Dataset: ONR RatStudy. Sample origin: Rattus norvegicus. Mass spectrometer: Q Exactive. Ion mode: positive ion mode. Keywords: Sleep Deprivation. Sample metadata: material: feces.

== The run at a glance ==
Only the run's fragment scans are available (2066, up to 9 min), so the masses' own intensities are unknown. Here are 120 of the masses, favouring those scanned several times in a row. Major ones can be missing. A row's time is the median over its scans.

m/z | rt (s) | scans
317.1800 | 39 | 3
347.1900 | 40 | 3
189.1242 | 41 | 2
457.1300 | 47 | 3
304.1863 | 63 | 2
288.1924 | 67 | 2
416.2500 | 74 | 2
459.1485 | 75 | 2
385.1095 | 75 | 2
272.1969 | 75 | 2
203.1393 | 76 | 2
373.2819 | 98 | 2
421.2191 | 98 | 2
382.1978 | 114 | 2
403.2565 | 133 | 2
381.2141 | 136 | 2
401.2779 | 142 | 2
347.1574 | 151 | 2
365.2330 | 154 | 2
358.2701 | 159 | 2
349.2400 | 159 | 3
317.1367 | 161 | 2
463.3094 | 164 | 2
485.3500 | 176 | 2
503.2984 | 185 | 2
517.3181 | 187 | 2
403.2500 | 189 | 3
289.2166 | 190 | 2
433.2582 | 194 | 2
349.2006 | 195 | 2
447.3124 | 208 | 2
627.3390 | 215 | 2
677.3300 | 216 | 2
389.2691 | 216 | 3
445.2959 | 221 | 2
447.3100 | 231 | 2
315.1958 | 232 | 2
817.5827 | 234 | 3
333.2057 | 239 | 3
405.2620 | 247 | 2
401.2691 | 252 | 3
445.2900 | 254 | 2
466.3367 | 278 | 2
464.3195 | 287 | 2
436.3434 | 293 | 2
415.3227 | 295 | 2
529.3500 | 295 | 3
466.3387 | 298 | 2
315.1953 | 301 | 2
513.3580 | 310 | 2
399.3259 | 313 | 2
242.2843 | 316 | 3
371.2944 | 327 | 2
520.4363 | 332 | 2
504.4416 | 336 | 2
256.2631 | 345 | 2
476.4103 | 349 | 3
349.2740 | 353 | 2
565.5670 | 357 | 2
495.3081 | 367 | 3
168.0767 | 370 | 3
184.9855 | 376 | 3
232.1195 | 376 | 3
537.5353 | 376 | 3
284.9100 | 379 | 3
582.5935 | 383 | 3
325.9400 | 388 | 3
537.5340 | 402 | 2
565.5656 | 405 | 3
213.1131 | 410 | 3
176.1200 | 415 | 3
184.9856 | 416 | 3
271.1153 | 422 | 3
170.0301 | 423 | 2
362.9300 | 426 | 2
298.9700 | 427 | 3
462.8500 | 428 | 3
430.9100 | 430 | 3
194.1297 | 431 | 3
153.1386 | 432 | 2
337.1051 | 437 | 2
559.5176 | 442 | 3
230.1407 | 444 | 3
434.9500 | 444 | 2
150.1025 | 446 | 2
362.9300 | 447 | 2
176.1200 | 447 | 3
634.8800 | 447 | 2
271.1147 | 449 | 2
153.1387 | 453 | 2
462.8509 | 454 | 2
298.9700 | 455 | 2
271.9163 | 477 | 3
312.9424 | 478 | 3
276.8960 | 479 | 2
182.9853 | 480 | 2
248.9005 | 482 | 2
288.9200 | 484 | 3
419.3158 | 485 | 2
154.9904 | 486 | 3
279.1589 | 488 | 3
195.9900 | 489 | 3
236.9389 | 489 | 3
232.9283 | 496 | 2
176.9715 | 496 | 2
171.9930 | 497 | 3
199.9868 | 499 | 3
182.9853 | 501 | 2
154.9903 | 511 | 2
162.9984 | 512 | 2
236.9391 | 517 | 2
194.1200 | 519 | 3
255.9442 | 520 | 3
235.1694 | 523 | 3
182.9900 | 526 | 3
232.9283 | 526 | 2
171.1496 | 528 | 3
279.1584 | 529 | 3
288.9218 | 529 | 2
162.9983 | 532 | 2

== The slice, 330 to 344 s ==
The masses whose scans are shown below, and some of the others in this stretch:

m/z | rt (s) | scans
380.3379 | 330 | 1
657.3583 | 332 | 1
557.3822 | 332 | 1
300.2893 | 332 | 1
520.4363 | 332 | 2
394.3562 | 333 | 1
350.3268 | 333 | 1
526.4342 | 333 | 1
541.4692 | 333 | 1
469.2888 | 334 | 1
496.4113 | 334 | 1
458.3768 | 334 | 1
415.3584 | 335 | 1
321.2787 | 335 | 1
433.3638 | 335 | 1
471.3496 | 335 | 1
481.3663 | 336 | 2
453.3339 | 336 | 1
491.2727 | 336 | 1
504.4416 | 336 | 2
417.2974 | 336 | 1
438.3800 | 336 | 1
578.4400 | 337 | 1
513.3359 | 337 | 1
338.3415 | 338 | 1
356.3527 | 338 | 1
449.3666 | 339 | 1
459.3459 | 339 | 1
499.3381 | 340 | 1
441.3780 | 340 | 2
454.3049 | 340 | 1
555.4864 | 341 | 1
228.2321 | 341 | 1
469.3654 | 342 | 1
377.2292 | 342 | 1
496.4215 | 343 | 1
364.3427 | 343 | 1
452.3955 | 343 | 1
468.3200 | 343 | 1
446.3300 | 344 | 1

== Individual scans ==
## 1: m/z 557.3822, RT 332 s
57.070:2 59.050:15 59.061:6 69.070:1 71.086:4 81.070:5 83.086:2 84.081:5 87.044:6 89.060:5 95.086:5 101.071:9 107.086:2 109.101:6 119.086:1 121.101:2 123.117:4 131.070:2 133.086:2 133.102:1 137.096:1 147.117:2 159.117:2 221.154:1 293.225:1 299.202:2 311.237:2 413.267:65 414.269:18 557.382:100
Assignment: Likely formula C32H54O6 ([M+Na]+, ion C32H54NaO6+). (p = 0.90).
Annotated peaks:
59.050: C3H7O+
71.086: C5H11+
81.070: C6H9+
87.044: C4H7O2+
95.086: C7H11+
109.101: C8H13+
123.117: C9H15+
413.267: C24H38NaO4+ (loss of C8H16O2)
557.382: C32H54NaO6+ (precursor)
Possible structures for C32H54O6 [M+Na]+ (probability):
CCCCCCCC(=O)OC1CCC2(C)C(C1)CC(O)C1C2CC(O)C2(C)C(C(C)CCC(=O)O)CCC12 48%
CCCCCCOC(=O)CCCC(C)(C)c1cc(O)c(C(C)(C)CCCC(=O)OCCCCCC)cc1O 9%
none of these 43%

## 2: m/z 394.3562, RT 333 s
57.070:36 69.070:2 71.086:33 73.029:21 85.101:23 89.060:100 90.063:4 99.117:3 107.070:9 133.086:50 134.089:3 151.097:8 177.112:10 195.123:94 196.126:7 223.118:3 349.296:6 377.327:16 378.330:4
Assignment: Fragments with one fitting formula: 107.070 C4H11O3+, 89.060 C4H9O2+, 85.101 C6H13+, 73.029 C3H5O2+, 71.086 C5H11+, 57.070 C4H9+. Often a marker: 89.060 (polyethylene glycol unit); isomers are possible.

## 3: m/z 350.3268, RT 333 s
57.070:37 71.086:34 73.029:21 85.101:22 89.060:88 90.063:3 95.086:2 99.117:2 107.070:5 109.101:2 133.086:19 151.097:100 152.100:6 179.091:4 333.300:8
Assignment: Tentatively 2-[2-(2-tridecoxyethoxy)ethoxy]ethanol, CCCCCCCCCCCCCOCCOCCOCCO or a related isomer (C19H40O4, [M+NH4]+). (p = 0.59). Class: Organooxygen compounds.
Annotated peaks:
57.070: C4H9+
71.086: C5H11+
73.029: C3H5O2+
85.101: C6H13+
107.070: C4H11O3+
151.097: C6H15O4+ (loss of C13H29N)
333.300: C19H41O4+ (loss of NH3)

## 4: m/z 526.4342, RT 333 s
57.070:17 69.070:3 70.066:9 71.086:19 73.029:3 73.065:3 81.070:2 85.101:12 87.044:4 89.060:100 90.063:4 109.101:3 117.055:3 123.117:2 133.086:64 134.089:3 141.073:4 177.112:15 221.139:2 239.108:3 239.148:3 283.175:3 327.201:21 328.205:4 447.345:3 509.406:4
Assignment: Tentatively CCCCCCCCCCCCCOCCOCCOCCOCCOCCOCCOCCO or a related isomer (C27H56O8, [M+NH4]+). (p = 0.68). Class: Organooxygen compounds.
Annotated peaks:
57.070: C4H9+
71.086: C5H11+
85.101: C6H13+
327.201: C14H31O8+ (loss of C13H29N)
509.406: C27H57O8+ (loss of NH3)

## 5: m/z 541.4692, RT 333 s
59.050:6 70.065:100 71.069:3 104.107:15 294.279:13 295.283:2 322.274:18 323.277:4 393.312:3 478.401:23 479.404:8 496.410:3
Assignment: Fragments with one fitting formula: 104.107 C5H14NO+, 70.065 C4H8N+, 59.050 C3H7O+. Often a marker: 104.107 (choline), 70.065 (proline immonium); isomers are possible.

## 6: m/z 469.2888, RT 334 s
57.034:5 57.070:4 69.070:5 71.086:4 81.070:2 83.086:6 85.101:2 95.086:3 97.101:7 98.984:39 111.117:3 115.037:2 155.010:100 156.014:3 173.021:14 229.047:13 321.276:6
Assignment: Fragments with one fitting formula: 97.101 C7H13+, 83.086 C6H11+, 69.070 C5H9+.

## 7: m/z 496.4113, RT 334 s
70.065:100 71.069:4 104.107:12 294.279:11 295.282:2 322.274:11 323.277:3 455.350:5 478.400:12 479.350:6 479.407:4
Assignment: Tentative composition C28H54N3O4+. (p = 0.76).
Annotated peaks:
70.065: C4H8N+
104.107: C5H14NO+
294.279: C19H36NO+
322.274: C20H36NO2+ (loss of C8H18N2O2)
478.400: C28H52N3O3+ (loss of H2O)

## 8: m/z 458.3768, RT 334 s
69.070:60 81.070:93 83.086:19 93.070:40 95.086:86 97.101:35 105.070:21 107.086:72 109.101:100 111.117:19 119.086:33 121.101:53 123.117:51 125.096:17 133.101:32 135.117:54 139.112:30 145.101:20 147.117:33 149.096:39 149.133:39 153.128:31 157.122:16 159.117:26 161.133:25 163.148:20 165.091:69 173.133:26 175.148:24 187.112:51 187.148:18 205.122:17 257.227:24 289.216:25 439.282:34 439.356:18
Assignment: Fragments with one fitting formula: 173.133 C13H17+, 163.148 C12H19+, 161.133 C12H17+, 159.117 C12H15+, 149.133 C11H17+, 147.117 C11H15+, 145.101 C11H13+, 135.117 C10H15+, 133.101 C10H13+, 123.117 C9H15+, 121.101 C9H13+, 119.086 C9H11+, 111.117 C8H15+, 109.101 C8H13+, 107.086 C8H11+, 105.070 C8H9+, 97.101 C7H13+, 95.086 C7H11+, 93.070 C7H9+, 83.086 C6H11+, 81.070 C6H9+, 69.070 C5H9+.

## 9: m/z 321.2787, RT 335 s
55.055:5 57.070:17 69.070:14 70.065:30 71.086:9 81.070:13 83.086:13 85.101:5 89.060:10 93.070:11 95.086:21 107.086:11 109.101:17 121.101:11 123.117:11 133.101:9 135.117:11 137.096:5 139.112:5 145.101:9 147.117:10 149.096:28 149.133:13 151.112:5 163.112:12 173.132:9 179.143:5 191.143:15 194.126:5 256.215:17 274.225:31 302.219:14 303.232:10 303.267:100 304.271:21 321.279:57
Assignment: Losses from the precursor: H2O to 303.267. Fragments with one fitting formula: 163.112 C11H15O+, 149.133 C11H17+, 147.117 C11H15+, 135.117 C10H15+, 133.101 C10H13+, 123.117 C9H15+, 121.101 C9H13+, 109.101 C8H13+, 107.086 C8H11+, 95.086 C7H11+, 93.070 C7H9+, 89.060 C4H9O2+, 85.101 C6H13+, 83.086 C6H11+, 81.070 C6H9+, 71.086 C5H11+, 70.065 C4H8N+, 69.070 C5H9+, 57.070 C4H9+, 55.055 C4H7+. Often a marker: 70.065 (proline immonium); isomers are possible.

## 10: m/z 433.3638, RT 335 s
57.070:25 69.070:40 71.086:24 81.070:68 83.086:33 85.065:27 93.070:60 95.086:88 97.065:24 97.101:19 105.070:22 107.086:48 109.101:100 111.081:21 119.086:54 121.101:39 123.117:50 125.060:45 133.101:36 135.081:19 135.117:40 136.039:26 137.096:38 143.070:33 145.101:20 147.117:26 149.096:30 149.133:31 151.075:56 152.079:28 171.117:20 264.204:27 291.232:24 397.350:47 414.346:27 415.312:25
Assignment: Fragments with one fitting formula: 171.117 C13H15+, 149.133 C11H17+, 149.096 C10H13O+, 147.117 C11H15+, 145.101 C11H13+, 135.117 C10H15+, 133.101 C10H13+, 123.117 C9H15+, 121.101 C9H13+, 119.086 C9H11+, 109.101 C8H13+, 107.086 C8H11+, 105.070 C8H9+, 97.101 C7H13+, 95.086 C7H11+, 93.070 C7H9+, 83.086 C6H11+, 81.070 C6H9+, 71.086 C5H11+, 69.070 C5H9+, 57.070 C4H9+. Tentative formulas, best first: C23H49N2O5+ 0.47.

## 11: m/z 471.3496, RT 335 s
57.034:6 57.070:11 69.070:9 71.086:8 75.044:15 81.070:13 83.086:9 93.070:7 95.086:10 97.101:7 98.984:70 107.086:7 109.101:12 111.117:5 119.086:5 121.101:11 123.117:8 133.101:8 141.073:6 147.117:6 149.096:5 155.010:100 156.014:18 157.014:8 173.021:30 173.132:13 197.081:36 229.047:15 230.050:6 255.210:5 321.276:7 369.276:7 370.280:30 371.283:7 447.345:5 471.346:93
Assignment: Tentative composition C30H47O4+. This scan alone may not settle the call.

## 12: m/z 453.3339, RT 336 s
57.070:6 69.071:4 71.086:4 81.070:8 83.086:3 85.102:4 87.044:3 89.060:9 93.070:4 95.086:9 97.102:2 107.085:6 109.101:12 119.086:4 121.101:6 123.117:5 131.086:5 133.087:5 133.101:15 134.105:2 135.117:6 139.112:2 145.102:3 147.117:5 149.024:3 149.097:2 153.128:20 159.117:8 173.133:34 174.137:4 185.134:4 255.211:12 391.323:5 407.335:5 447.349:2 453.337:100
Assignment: Likely formula C30H44O3 ([M+H]+, ion C30H45O3+). (p = 0.85).
Annotated peaks:
57.070: C4H9+
69.071: C5H9+
71.086: C5H11+
81.070: C6H9+
83.086: C6H11+
85.102: C6H13+
87.044: C4H7O2+
93.070: C7H9+
95.086: C7H11+
97.102: C7H13+
107.085: C8H11+
109.101: C8H13+
119.086: C9H11+
121.101: C9H13+
123.117: C9H15+
131.086: C10H11+
133.101: C10H13+
135.117: C10H15+
139.112: C9H15O+
145.102: C11H13+
147.117: C11H15+
149.097: C10H13O+
153.128: C10H17O+
159.117: C12H15+
173.133: C13H17+
185.134: C14H17+
255.211: C19H27+ (loss of C11H18O3)
453.337: C30H45O3+ (precursor)

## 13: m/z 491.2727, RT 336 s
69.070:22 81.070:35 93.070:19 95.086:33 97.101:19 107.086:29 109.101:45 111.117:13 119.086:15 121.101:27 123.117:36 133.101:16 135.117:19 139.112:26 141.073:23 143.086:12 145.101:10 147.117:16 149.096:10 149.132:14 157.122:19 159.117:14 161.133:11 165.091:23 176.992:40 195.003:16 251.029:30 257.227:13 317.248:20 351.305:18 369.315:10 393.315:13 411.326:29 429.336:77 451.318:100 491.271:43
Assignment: Tentative composition C22H45NaO8P+. Another ion of the same compound would help confirm this. (p = 0.62).
Annotated peaks:
69.070: C5H9+
81.070: C6H9+
93.070: C7H9+
95.086: C7H11+
97.101: C7H13+
107.086: C8H11+
109.101: C8H13+
111.117: C8H15+
119.086: C9H11+
121.101: C9H13+
123.117: C9H15+
133.101: C10H13+
135.117: C10H15+
139.112: C9H15O+
143.086: C11H11+
145.101: C11H13+
147.117: C11H15+
149.096: C10H13O+
149.132: C11H17+
157.122: C9H17O2+
159.117: C12H15+
161.133: C12H17+
165.091: C10H13O2+
176.992: C3H7NaO5P+
195.003: C3H9NaO6P+
251.029: C6H13NaO7P+
257.227: C19H29+
317.248: C21H33O2+
491.271: C22H45NaO8P+ (precursor)

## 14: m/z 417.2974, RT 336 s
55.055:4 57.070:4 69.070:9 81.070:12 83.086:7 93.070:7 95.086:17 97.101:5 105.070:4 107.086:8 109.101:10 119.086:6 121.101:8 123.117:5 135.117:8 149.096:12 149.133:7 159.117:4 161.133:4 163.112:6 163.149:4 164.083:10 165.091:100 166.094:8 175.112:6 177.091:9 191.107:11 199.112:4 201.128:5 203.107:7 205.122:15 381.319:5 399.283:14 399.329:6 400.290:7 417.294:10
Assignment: Composition C26H41O4+; not identified further. This scan alone may not settle the call. (p = 0.92).
Annotated peaks:
55.055: C4H7+
69.070: C5H9+
81.070: C6H9+
83.086: C6H11+
93.070: C7H9+
95.086: C7H11+
97.101: C7H13+
105.070: C8H9+
107.086: C8H11+
109.101: C8H13+
119.086: C9H11+
121.101: C9H13+
123.117: C9H15+
135.117: C10H15+
149.096: C10H13O+
149.133: C11H17+
159.117: C12H15+
163.112: C11H15O+
163.149: C12H19+
164.083: C10H12O2+•
165.091: C10H13O2+
175.112: C12H15O+
177.091: C11H13O2+
191.107: C12H15O2+
199.112: C14H15O+
201.128: C14H17O+
203.107: C13H15O2+
205.122: C13H17O2+

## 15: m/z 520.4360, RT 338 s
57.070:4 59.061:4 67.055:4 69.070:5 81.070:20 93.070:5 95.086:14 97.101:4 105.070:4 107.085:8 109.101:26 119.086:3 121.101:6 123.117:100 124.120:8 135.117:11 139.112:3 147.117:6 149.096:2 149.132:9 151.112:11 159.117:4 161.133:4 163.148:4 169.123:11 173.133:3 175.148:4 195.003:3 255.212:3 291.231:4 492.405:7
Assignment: Likely formula C32H54O4 ([M+NH4]+, ion C32H58NO4+). (p = 0.73).
Annotated peaks:
67.055: C5H7+
69.070: C5H9+
81.070: C6H9+
93.070: C7H9+
95.086: C7H11+
107.085: C8H11+
109.101: C8H13+
121.101: C9H13+
123.117: C9H15+
135.117: C10H15+
147.117: C11H15+
149.132: C11H17+
151.112: C10H15O+
159.117: C12H15+
163.148: C12H19+
169.123: C10H17O2+
175.148: C13H19+
492.405: C30H54NO4+ (loss of C2H4)

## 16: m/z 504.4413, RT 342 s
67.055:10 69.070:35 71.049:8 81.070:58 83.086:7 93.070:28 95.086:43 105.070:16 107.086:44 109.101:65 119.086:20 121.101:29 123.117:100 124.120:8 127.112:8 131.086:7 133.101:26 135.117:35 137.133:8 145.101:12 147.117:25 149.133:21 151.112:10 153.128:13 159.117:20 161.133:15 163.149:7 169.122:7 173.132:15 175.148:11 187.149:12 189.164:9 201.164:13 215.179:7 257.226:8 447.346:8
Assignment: Likely formula C32H54O3 ([M+NH4]+, ion C32H58NO3+). (p = 0.81).
Annotated peaks:
67.055: C5H7+
69.070: C5H9+
71.049: C4H7O+
81.070: C6H9+
83.086: C6H11+
93.070: C7H9+
95.086: C7H11+
105.070: C8H9+
107.086: C8H11+
109.101: C8H13+
119.086: C9H11+
121.101: C9H13+
123.117: C9H15+
127.112: C8H15O+
131.086: C10H11+
133.101: C10H13+
135.117: C10H15+
137.133: C10H17+
145.101: C11H13+
147.117: C11H15+
149.133: C11H17+
151.112: C10H15O+
153.128: C10H17O+
159.117: C12H15+
161.133: C12H17+
163.149: C12H19+
169.122: C10H17O2+
173.132: C13H17+
175.148: C13H19+
187.149: C14H19+
189.164: C14H21+
201.164: C15H21+
215.179: C16H23+
257.226: C19H29+

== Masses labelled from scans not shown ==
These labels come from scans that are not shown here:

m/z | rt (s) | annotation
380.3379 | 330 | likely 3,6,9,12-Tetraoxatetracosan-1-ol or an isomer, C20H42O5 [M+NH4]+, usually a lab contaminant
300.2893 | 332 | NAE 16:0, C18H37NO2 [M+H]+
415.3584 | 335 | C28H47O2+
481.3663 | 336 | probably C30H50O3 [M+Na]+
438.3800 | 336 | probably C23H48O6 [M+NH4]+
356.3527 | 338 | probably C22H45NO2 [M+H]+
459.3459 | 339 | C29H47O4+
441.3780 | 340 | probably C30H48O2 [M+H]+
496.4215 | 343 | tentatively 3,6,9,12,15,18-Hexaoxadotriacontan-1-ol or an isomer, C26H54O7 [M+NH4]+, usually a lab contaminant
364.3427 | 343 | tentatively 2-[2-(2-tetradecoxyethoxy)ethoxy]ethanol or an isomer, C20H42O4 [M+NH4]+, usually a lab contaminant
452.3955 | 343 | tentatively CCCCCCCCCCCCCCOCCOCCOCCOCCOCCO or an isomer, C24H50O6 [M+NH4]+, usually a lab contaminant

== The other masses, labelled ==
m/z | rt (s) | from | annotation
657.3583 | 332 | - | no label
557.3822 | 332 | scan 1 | probably C32H54O6 [M+Na]+
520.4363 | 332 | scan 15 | probably C32H54O4 [M+NH4]+
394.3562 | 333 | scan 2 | no label
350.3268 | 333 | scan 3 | tentatively 2-[2-(2-tridecoxyethoxy)ethoxy]ethanol or an isomer, C19H40O4 [M+NH4]+, usually a lab contaminant
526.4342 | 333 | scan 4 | tentatively CCCCCCCCCCCCCOCCOCCOCCOCCOCCOCCOCCO or an isomer, C27H56O8 [M+NH4]+, usually a lab contaminant
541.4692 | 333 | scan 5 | no label
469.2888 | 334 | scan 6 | no label
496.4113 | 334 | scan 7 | tentatively C28H54N3O4+
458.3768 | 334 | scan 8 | no label
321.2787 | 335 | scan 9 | no label
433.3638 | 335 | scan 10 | no label
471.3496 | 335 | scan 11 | tentatively C30H47O4+
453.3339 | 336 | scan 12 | probably C30H44O3 [M+H]+
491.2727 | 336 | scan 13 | tentatively C22H45NaO8P+
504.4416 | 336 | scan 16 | probably C32H54O3 [M+NH4]+
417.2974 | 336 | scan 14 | probably C26H41O4+
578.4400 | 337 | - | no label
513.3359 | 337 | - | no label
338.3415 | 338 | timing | probably [M+H-H2O]+ of the molecule that gives 356.3527 (C22H45NO2)
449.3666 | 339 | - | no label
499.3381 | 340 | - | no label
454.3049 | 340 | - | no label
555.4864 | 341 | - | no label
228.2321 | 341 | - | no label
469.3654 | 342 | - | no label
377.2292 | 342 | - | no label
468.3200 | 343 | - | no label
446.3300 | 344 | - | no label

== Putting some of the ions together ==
- At 338 s, 2 masses probably come from one molecule, C22H45NO2: 356.3527 [M+H]+ and 338.3415 [M+H-H2O]+.